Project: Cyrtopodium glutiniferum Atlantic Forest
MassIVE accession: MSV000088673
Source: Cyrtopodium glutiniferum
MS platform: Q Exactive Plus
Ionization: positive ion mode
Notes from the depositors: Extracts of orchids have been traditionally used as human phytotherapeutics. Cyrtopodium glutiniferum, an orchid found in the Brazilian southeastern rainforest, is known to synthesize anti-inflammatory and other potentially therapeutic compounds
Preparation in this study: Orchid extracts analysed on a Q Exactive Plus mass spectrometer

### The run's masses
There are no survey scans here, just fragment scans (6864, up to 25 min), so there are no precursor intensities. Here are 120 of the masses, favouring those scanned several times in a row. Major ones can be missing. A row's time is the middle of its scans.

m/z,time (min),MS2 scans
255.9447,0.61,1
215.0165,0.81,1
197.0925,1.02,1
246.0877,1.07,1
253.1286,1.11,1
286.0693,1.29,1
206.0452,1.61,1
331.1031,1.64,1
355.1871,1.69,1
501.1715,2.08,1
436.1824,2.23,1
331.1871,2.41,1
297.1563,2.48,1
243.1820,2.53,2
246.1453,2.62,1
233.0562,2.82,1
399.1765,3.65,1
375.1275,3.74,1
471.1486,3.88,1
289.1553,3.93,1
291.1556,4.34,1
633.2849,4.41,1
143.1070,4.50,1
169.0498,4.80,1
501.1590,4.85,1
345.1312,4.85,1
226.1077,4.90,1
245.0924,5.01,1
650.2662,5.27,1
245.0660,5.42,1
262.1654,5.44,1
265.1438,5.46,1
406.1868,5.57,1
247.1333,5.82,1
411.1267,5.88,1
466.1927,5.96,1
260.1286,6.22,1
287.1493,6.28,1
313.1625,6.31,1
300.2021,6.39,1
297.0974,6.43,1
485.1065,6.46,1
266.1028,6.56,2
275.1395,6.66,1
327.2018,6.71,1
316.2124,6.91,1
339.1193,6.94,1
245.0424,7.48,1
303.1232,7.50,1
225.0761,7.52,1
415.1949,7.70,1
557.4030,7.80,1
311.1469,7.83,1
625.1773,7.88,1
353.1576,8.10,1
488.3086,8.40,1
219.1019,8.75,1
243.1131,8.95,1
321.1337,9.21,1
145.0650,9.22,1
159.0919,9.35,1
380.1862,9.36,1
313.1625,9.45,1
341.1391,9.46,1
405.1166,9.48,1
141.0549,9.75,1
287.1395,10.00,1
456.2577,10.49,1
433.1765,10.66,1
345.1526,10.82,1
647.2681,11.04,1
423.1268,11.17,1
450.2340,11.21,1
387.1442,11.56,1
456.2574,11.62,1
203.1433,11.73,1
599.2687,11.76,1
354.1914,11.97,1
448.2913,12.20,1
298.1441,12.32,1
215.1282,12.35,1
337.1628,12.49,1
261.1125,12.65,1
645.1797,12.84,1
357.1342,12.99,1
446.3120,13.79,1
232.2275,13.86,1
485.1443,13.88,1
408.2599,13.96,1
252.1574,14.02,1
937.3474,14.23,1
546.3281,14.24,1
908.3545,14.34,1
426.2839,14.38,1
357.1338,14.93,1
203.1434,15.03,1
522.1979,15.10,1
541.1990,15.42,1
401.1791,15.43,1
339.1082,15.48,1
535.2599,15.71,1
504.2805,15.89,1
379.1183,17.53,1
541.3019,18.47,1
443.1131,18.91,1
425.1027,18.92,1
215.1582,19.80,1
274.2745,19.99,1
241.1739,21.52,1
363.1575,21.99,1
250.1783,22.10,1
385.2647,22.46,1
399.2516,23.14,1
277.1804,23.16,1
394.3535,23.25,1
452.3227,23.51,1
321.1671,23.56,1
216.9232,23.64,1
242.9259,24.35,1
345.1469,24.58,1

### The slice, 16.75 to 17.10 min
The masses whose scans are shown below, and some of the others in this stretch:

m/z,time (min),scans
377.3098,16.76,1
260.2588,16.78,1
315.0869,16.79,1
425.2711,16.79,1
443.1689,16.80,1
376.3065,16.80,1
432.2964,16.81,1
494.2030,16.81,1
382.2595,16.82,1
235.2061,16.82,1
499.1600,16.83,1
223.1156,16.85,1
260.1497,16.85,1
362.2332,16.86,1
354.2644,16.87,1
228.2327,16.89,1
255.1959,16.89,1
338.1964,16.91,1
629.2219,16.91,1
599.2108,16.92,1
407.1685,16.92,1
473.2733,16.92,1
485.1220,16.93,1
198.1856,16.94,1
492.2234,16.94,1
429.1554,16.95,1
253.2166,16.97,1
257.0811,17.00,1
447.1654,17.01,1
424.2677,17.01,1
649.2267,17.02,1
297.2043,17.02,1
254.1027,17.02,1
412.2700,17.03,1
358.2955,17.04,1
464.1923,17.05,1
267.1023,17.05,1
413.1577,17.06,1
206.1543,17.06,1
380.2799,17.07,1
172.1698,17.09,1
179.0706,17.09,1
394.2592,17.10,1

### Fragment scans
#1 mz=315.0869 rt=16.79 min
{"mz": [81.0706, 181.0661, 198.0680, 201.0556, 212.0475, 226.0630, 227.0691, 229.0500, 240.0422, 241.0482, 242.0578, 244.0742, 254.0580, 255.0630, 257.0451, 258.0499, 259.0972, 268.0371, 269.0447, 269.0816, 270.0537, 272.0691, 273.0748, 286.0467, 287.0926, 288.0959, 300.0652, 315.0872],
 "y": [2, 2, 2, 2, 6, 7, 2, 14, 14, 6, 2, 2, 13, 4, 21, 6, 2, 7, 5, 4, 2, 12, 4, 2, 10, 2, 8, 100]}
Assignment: The ion is C17H15O6+. May be an in-source fragment.
Peaks:
- 81.0706 = C6H9+
- 181.0661 = C13H9O+
- 198.0680 = C13H10O2+•
- 201.0556 = C12H9O3+
- 212.0475 = C13H8O3+•
- 226.0630 = C14H10O3+•
- 229.0500 = C13H9O4+ (C4H6O2 lost)
- 240.0422 = C14H8O4+•
- 244.0742 = C14H12O4+•
- 254.0580 = C15H10O4+•
- 257.0451 = C14H9O5+ (C3H6O lost)
- 259.0972 = C15H15O4+ (C2O2 lost)
- 268.0371 = C15H8O5+•
- 269.0816 = C16H13O4+ (CH2O2 lost)
- 272.0691 = C15H12O5+•
- 287.0926 = C16H15O5+ (CO lost)
- 300.0652 = C16H12O6+•
- 315.0872 = C17H15O6+ (precursor)

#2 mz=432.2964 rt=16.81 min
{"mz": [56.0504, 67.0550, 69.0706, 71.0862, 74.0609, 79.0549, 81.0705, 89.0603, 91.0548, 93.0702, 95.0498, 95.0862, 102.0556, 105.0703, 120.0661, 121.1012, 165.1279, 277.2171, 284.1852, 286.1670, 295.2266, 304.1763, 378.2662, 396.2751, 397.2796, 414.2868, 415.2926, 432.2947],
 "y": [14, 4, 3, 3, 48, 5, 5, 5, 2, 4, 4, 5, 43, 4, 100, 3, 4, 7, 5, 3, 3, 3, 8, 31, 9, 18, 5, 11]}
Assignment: Level 3: related to the [M+H]+ ion of 3-hydroxyhexadecanoyl homoserine, CCCCCCCCCCCCCC(O)CC(=O)NC(CCO)C(=O)O, with +C2H2O2 (+58.0055 Da). (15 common, 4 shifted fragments) That gives C22H41NO7 ([M+H]+). The formula is firmer than the structure.
Peaks:
- 56.0504 = C3H6N+
- 67.0550 = C5H7+
- 69.0706 = C5H9+
- 71.0862 = C5H11+
- 74.0609 = C3H8NO+
- 79.0549 = C6H7+
- 81.0705 = C6H9+
- 93.0702 = C7H9+
- 95.0862 = C7H11+
- 102.0556 = C4H8NO2+
- 120.0661 = C4H10NO3+
- 121.1012 = C9H13+
- 378.2662 = C22H36NO4+ (3 H2O lost)
- 414.2868 = C22H40NO6+ (H2O lost)
- 432.2947 = C22H42NO7+ (precursor)

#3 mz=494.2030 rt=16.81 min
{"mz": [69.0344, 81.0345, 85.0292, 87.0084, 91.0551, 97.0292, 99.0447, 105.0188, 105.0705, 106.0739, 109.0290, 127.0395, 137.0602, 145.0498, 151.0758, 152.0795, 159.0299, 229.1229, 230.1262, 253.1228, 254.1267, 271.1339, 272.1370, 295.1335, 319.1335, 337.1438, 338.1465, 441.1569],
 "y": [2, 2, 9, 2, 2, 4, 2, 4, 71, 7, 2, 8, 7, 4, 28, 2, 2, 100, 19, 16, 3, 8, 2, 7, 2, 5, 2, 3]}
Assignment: Likely formula C24H28O10 ([M+NH4]+, ion C24H32NO10+). Class: Stilbenes.
Peaks:
- 85.0292 = C4H5O2+
- 105.0705 = C8H9+
- 127.0395 = C6H7O3+
- 137.0602 = C8H9O2+
- 145.0498 = C6H9O4+
- 151.0758 = C9H11O2+
- 229.1229 = C15H17O2+
- 253.1228 = C17H17O2+
- 271.1339 = C17H19O3+
- 295.1335 = C19H19O3+

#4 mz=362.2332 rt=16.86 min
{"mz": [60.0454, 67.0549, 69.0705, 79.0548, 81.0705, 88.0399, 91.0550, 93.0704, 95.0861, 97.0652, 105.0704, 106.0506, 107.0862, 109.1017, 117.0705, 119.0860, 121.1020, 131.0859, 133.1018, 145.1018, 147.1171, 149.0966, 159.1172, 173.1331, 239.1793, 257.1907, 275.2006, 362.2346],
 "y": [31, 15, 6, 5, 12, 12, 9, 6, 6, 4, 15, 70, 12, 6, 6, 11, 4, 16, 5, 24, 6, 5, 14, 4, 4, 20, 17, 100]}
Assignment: The ion is C21H32NO4+.
Peaks:
- 60.0454 = C2H6NO+
- 67.0549 = C5H7+
- 69.0705 = C5H9+
- 79.0548 = C6H7+
- 81.0705 = C6H9+
- 88.0399 = C3H6NO2+
- 91.0550 = C7H7+
- 93.0704 = C7H9+
- 95.0861 = C7H11+
- 97.0652 = C6H9O+
- 105.0704 = C8H9+
- 106.0506 = C3H8NO3+
- 107.0862 = C8H11+
- 109.1017 = C8H13+
- 117.0705 = C9H9+
- 119.0860 = C9H11+
- 121.1020 = C9H13+
- 131.0859 = C10H11+
- 133.1018 = C10H13+
- 145.1018 = C11H13+
- 147.1171 = C11H15+
- 149.0966 = C10H13O+
- 159.1172 = C12H15+
- 173.1331 = C13H17+
- 257.1907 = C18H25O+
- 362.2346 = C21H32NO4+ (precursor)

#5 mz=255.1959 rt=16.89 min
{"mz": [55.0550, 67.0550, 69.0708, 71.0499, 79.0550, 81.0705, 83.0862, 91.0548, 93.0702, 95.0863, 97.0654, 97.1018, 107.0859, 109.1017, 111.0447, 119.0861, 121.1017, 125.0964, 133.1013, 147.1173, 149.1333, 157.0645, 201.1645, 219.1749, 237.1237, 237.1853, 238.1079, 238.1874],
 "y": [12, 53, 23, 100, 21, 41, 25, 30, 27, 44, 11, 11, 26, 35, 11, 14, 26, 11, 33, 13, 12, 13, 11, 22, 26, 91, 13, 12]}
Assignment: The ion is C15H27O3+.
Peaks:
- 55.0550 = C4H7+
- 67.0550 = C5H7+
- 69.0708 = C5H9+
- 71.0499 = C4H7O+
- 79.0550 = C6H7+
- 81.0705 = C6H9+
- 83.0862 = C6H11+
- 91.0548 = C7H7+
- 93.0702 = C7H9+
- 95.0863 = C7H11+
- 97.0654 = C6H9O+
- 97.1018 = C7H13+
- 107.0859 = C8H11+
- 109.1017 = C8H13+
- 111.0447 = C6H7O2+
- 119.0861 = C9H11+
- 121.1017 = C9H13+
- 125.0964 = C8H13O+
- 133.1013 = C10H13+
- 149.1333 = C11H17+
- 201.1645 = C15H21+ (3 H2O lost)
- 219.1749 = C15H23O+ (2 H2O lost)
- 237.1853 = C15H25O2+ (H2O lost)

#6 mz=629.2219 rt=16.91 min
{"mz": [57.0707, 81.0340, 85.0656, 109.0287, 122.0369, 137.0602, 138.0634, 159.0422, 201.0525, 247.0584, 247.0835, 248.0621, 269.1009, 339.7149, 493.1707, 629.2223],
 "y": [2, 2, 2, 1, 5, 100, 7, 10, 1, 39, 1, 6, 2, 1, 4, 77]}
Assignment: Likely formula C30H38O13 ([M+Na]+, ion C30H38NaO13+).
Peaks:
- 137.0602 = C8H9O2+
- 159.0422 = C8H8NaO2+
- 247.0584 = C11H12NaO5+
- 629.2223 = C30H38NaO13+ (precursor)

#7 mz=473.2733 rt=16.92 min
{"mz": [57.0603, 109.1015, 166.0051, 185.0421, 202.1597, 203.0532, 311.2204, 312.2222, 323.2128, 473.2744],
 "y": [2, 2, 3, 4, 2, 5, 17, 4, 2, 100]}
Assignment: Likely formula C22H42O9 ([M+Na]+, ion C22H42NaO9+).
Peaks:
- 109.1015 = C8H13+
- 185.0421 = C6H10NaO5+
- 203.0532 = C6H12NaO6+
- 311.2204 = C16H32NaO4+
- 473.2744 = C22H42NaO9+ (precursor)

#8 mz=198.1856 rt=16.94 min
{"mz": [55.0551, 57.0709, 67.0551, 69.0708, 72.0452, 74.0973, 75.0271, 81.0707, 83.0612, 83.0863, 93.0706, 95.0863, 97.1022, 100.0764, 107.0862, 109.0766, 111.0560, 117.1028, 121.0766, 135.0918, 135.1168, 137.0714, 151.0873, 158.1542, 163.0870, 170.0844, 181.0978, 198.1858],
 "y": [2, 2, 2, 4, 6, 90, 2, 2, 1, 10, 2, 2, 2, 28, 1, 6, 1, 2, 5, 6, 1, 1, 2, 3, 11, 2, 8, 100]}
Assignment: The ion is C12H24NO+.
Peaks:
- 72.0452 = C3H6NO+
- 74.0973 = C4H12N+
- 83.0863 = C6H11+
- 100.0764 = C5H10NO+ (C7H14 lost)
- 198.1858 = C12H24NO+ (precursor)

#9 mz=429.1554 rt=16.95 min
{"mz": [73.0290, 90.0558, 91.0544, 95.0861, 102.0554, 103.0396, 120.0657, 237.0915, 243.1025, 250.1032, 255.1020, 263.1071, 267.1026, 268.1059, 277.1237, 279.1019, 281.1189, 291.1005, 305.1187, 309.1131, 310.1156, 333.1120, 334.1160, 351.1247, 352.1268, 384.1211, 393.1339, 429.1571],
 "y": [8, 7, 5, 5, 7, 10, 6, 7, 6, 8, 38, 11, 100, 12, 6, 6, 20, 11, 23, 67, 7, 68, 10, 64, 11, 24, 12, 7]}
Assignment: The ion is C23H25O8+.
Peaks:
- 73.0290 = C3H5O2+
- 91.0544 = C7H7+
- 95.0861 = C7H11+
- 103.0396 = C4H7O3+
- 237.0915 = C16H13O2+
- 243.1025 = C15H15O3+
- 255.1020 = C16H15O3+
- 263.1071 = C18H15O2+
- 267.1026 = C17H15O3+
- 277.1237 = C19H17O2+
- 281.1189 = C18H17O3+
- 305.1187 = C20H17O3+
- 309.1131 = C19H17O4+
- 351.1247 = C21H19O5+ (C2H6O3 lost)
- 429.1571 = C23H25O8+ (precursor)

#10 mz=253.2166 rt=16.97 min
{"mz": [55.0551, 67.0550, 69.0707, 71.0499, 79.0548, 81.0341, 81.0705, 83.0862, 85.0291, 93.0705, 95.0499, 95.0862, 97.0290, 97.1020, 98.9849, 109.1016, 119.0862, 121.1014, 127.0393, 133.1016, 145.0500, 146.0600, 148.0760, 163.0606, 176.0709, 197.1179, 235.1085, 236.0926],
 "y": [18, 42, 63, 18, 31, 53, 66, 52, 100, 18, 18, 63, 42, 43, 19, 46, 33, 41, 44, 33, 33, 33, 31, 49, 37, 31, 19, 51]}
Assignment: Formula only (level 4): ion C16H29O2+; adduct uncertain.
Peaks:
- 55.0551 = C4H7+
- 67.0550 = C5H7+
- 69.0707 = C5H9+
- 71.0499 = C4H7O+
- 79.0548 = C6H7+
- 81.0341 = C5H5O+
- 81.0705 = C6H9+
- 83.0862 = C6H11+
- 85.0291 = C4H5O2+
- 93.0705 = C7H9+
- 95.0499 = C6H7O+
- 95.0862 = C7H11+
- 97.0290 = C5H5O2+
- 97.1020 = C7H13+
- 109.1016 = C8H13+
- 119.0862 = C9H11+
- 121.1014 = C9H13+
- 133.1016 = C10H13+

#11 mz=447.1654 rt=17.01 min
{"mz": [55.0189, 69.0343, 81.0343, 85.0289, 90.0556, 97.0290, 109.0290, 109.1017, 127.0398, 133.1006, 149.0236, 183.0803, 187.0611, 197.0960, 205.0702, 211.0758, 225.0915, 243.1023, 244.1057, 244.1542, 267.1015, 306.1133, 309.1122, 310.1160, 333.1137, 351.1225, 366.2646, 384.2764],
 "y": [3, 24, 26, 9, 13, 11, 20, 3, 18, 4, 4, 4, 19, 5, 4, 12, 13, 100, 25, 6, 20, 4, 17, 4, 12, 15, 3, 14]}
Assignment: Likely formula C23H26O9 ([M+H]+, ion C23H27O9+).
Peaks:
- 69.0343 = C4H5O+
- 81.0343 = C5H5O+
- 85.0289 = C4H5O2+
- 97.0290 = C5H5O2+
- 109.0290 = C6H5O2+
- 127.0398 = C6H7O3+
- 149.0236 = C8H5O3+
- 187.0611 = C8H11O5+
- 211.0758 = C14H11O2+
- 225.0915 = C15H13O2+
- 243.1023 = C15H15O3+
- 333.1137 = C21H17O4+

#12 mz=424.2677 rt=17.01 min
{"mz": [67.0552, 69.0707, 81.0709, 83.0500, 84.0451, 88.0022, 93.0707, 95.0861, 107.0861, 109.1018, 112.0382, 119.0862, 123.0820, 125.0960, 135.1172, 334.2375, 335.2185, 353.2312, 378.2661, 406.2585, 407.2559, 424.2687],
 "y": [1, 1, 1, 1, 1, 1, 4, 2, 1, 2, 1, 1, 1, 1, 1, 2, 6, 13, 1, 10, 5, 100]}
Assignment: Likely formula C21H39NO6 ([M+Na]+, ion C21H39NNaO6+).
Peaks:
- 67.0552 = C5H7+
- 69.0707 = C5H9+
- 81.0709 = C6H9+
- 83.0500 = C5H7O+
- 84.0451 = C4H6NO+
- 93.0707 = C7H9+
- 95.0861 = C7H11+
- 107.0861 = C8H11+
- 109.1018 = C8H13+
- 112.0382 = C3H7NNaO2+
- 119.0862 = C9H11+
- 123.0820 = C8H11O+
- 125.0960 = C8H13O+
- 135.1172 = C10H15+
- 334.2375 = C18H33NNaO3+ (C3H6O3 lost)
- 353.2312 = C18H34NaO5+ (C3H5NO lost)
- 406.2585 = C21H37NNaO5+ (H2O lost)
- 424.2687 = C21H39NNaO6+ (precursor)

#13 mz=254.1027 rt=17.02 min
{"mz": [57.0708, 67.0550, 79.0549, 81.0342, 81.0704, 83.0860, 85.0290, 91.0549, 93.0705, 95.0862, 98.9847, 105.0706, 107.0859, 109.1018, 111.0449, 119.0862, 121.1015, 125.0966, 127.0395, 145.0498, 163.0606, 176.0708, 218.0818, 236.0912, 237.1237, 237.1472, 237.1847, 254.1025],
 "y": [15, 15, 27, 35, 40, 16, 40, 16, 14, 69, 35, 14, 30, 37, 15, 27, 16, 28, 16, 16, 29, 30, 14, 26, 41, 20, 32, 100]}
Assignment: The ion is C12H16NO5+. Another ion of the same compound would help confirm this.
Peaks:
- 57.0708 = C4H9+
- 67.0550 = C5H7+
- 79.0549 = C6H7+
- 81.0342 = C5H5O+
- 81.0704 = C6H9+
- 83.0860 = C6H11+
- 85.0290 = C4H5O2+
- 91.0549 = C7H7+
- 93.0705 = C7H9+
- 95.0862 = C7H11+
- 105.0706 = C8H9+
- 107.0859 = C8H11+
- 109.1018 = C8H13+
- 111.0449 = C6H7O2+
- 119.0862 = C9H11+
- 121.1015 = C9H13+
- 125.0966 = C8H13O+
- 127.0395 = C6H7O3+
- 145.0498 = C6H9O4+
- 163.0606 = C6H11O5+ (C6H5N lost)
- 176.0708 = C10H10NO2+ (C2H6O3 lost)
- 218.0818 = C12H12NO3+ (2 H2O lost)
- 254.1025 = C12H16NO5+ (precursor)

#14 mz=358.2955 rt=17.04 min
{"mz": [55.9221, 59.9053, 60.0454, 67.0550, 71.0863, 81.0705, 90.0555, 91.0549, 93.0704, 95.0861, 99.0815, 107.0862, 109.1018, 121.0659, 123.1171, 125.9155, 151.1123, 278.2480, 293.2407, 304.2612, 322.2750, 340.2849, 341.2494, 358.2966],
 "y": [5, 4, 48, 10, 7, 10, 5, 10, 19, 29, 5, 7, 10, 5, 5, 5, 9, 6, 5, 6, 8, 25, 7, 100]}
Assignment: The ion is C20H40NO4+.
Peaks:
- 60.0454 = C2H6NO+
- 67.0550 = C5H7+
- 71.0863 = C5H11+
- 81.0705 = C6H9+
- 90.0555 = C3H8NO2+
- 91.0549 = C7H7+
- 93.0704 = C7H9+
- 95.0861 = C7H11+
- 99.0815 = C6H11O+
- 107.0862 = C8H11+
- 109.1018 = C8H13+
- 121.0659 = C8H9O+
- 123.1171 = C9H15+
- 151.1123 = C10H15O+
- 322.2750 = C20H36NO2+ (2 H2O lost)
- 358.2966 = C20H40NO4+ (precursor)

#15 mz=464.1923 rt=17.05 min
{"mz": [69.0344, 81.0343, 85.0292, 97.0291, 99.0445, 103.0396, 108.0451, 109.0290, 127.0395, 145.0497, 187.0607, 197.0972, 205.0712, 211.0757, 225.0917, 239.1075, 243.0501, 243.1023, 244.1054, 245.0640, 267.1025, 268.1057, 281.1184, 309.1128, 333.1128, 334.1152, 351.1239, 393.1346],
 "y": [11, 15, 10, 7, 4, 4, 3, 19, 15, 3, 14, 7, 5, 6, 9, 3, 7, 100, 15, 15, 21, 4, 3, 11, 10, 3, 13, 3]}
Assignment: Elutes with scan 11, and the two masses fit one molecule, C23H26O9, as [M+H]+ there and [M+NH4]+ here. That would make the ion C23H30NO9+.
Peaks:
- 69.0344 = C4H5O+
- 81.0343 = C5H5O+
- 85.0292 = C4H5O2+
- 97.0291 = C5H5O2+
- 109.0290 = C6H5O2+
- 127.0395 = C6H7O3+
- 187.0607 = C8H11O5+
- 197.0972 = C14H13O+
- 205.0712 = C8H13O6+
- 211.0757 = C14H11O2+
- 225.0917 = C15H13O2+
- 243.1023 = C15H15O3+
- 267.1025 = C17H15O3+
- 351.1239 = C21H19O5+

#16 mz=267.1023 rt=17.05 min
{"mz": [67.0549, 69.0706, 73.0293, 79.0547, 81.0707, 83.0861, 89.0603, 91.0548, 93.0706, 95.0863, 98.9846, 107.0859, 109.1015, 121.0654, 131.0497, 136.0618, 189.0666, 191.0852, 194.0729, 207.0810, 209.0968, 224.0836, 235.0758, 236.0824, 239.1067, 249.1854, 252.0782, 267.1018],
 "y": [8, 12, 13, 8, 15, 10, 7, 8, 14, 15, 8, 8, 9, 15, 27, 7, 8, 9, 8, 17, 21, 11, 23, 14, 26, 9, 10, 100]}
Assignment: The ion is C17H15O3+.
Peaks:
- 67.0549 = C5H7+
- 69.0706 = C5H9+
- 73.0293 = C3H5O2+
- 79.0547 = C6H7+
- 81.0707 = C6H9+
- 91.0548 = C7H7+
- 93.0706 = C7H9+
- 121.0654 = C8H9O+
- 131.0497 = C9H7O+
- 194.0729 = C14H10O+•
- 207.0810 = C15H11O+ (C2H4O2 lost)
- 209.0968 = C15H13O+ (C2H2O2 lost)
- 224.0836 = C15H12O2+•
- 235.0758 = C16H11O2+ (CH4O lost)
- 267.1018 = C17H15O3+ (precursor)

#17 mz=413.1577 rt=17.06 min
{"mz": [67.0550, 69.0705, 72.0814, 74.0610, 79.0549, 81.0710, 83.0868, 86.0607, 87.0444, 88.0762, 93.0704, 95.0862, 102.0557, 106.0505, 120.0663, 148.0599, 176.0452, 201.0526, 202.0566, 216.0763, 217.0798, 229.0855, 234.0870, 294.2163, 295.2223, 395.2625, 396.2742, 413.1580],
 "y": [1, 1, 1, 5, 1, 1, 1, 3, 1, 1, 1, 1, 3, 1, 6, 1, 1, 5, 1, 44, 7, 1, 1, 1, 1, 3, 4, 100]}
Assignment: Likely formula C21H26O7 ([M+Na]+, ion C21H26NaO7+).
Structure candidates for C21H26O7 [M+Na]+, most likely first:
- C=CCc1cc(OC)c(OC(CO)C(O)c2ccc(O)c(OC)c2)c(OC)c1 (in silico) (0.07)
- C=CCc1cc(OC)c(OC(C)C(O)c2cc(O)c(O)c(OC)c2)c(OC)c1 (in silico) (0.06)
- other (0.87)
Peaks:
- 201.0526 = C10H10NaO3+
- 216.0763 = C11H13NaO3+•
- 413.1580 = C21H26NaO7+ (precursor)

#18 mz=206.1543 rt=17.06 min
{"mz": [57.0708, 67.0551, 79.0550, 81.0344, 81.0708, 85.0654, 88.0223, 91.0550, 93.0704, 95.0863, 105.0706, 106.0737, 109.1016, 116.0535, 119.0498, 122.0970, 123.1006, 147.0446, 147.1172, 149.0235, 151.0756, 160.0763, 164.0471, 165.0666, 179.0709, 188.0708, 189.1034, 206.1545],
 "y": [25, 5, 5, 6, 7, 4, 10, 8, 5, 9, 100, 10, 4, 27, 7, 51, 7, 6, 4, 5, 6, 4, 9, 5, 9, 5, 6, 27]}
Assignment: Likely formula C13H19NO ([M+H]+, ion C13H20NO+).
Peaks:
- 57.0708 = C4H9+
- 67.0551 = C5H7+
- 79.0550 = C6H7+
- 81.0344 = C5H5O+
- 81.0708 = C6H9+
- 85.0654 = C5H9O+
- 91.0550 = C7H7+
- 93.0704 = C7H9+
- 95.0863 = C7H11+
- 105.0706 = C8H9+
- 109.1016 = C8H13+ (C5H7NO lost)
- 119.0498 = C8H7O+ (C5H13N lost)
- 122.0970 = C8H12N+ (C5H8O lost)
- 206.1545 = C13H20NO+ (precursor)

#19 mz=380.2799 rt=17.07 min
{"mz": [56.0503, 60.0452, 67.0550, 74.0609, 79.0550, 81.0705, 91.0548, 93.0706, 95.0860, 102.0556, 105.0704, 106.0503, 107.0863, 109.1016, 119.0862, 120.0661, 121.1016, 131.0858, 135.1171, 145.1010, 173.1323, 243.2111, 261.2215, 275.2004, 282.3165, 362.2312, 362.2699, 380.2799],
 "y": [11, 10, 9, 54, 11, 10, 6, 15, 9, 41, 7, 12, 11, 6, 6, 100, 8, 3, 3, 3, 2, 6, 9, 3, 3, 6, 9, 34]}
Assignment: C22H37NO4, [M+H]+: FA 18:3 amide of threonine or an isomer (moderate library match). Compound class: N-acyl amide.
Peaks:
- 56.0503 = C3H6N+
- 67.0550 = C5H7+
- 74.0609 = C3H8NO+
- 79.0550 = C6H7+
- 81.0705 = C6H9+
- 91.0548 = C7H7+
- 93.0706 = C7H9+
- 95.0860 = C7H11+
- 102.0556 = C4H8NO2+
- 105.0704 = C8H9+
- 107.0863 = C8H11+
- 109.1016 = C8H13+
- 119.0862 = C9H11+
- 120.0661 = C4H10NO3+
- 121.1016 = C9H13+
- 131.0858 = C10H11+
- 135.1171 = C10H15+
- 145.1010 = C11H13+
- 380.2799 = C22H38NO4+ (precursor)

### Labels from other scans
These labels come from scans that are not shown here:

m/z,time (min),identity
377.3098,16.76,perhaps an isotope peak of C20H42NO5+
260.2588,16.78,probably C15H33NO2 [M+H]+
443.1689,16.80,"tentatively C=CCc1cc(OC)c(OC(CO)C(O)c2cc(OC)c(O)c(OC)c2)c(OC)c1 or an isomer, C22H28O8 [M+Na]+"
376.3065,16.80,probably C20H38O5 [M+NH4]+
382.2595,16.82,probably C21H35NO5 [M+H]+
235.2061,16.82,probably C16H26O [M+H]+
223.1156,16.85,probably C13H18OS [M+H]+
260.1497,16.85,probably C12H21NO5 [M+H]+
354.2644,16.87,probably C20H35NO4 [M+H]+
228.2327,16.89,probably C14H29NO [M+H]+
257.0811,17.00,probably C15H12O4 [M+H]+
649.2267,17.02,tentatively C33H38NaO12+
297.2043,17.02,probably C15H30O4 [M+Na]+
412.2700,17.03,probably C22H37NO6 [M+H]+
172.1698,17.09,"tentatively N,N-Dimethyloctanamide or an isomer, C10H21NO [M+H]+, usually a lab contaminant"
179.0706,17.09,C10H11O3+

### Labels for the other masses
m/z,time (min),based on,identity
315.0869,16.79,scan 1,C17H15O6+
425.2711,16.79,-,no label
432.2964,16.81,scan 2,probably C22H41NO7 [M+H]+
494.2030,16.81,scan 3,probably C24H28O10 [M+NH4]+
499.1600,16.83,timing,probably [M+Na]+ of the molecule that gives 494.2030 (C24H28O10)
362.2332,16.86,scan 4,C21H32NO4+
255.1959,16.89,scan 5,C15H27O3+
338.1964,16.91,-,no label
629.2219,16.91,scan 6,probably C30H38O13 [M+Na]+
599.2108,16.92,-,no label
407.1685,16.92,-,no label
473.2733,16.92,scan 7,probably C22H42O9 [M+Na]+
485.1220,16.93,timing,probably [M+K]+ of the molecule that gives 447.1654 (C23H26O9)
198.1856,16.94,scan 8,C12H24NO+
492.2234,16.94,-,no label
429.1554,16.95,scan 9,C23H25O8+
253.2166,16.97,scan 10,C16H29O2+
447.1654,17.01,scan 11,probably C23H26O9 [M+H]+
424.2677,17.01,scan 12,probably C21H39NO6 [M+Na]+
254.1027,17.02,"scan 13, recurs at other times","probably C12H16NO5+ (perhaps background, or a peak's tail)"
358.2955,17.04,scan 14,C20H40NO4+
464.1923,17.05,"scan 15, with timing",probably [M+NH4]+ of the molecule that gives 447.1654 (C23H26O9)
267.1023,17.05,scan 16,C17H15O3+
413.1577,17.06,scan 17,probably C21H26O7 [M+Na]+
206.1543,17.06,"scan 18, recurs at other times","probably C13H19NO [M+H]+ (perhaps background, or a peak's tail)"
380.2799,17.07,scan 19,"tentatively FA 18:3 amide of threonine or an isomer, C22H37NO4 [M+H]+"
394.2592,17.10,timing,probably [M+H-H2O]+ of the molecule that gives 412.2700 (C22H37NO6)

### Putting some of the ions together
- At 16.81 min, 2 masses probably come from one molecule, C24H28O10: 494.2030 [M+NH4]+ and 499.1600 [M+Na]+.
- At 17.01 min, 3 masses probably come from one molecule, C23H26O9: 447.1654 [M+H]+, 464.1923 [M+NH4]+ and 485.1220 [M+K]+.
- At 17.03 min, 2 masses probably come from one molecule, C22H37NO6: 412.2700 [M+H]+ and 394.2592 [M+H-H2O]+.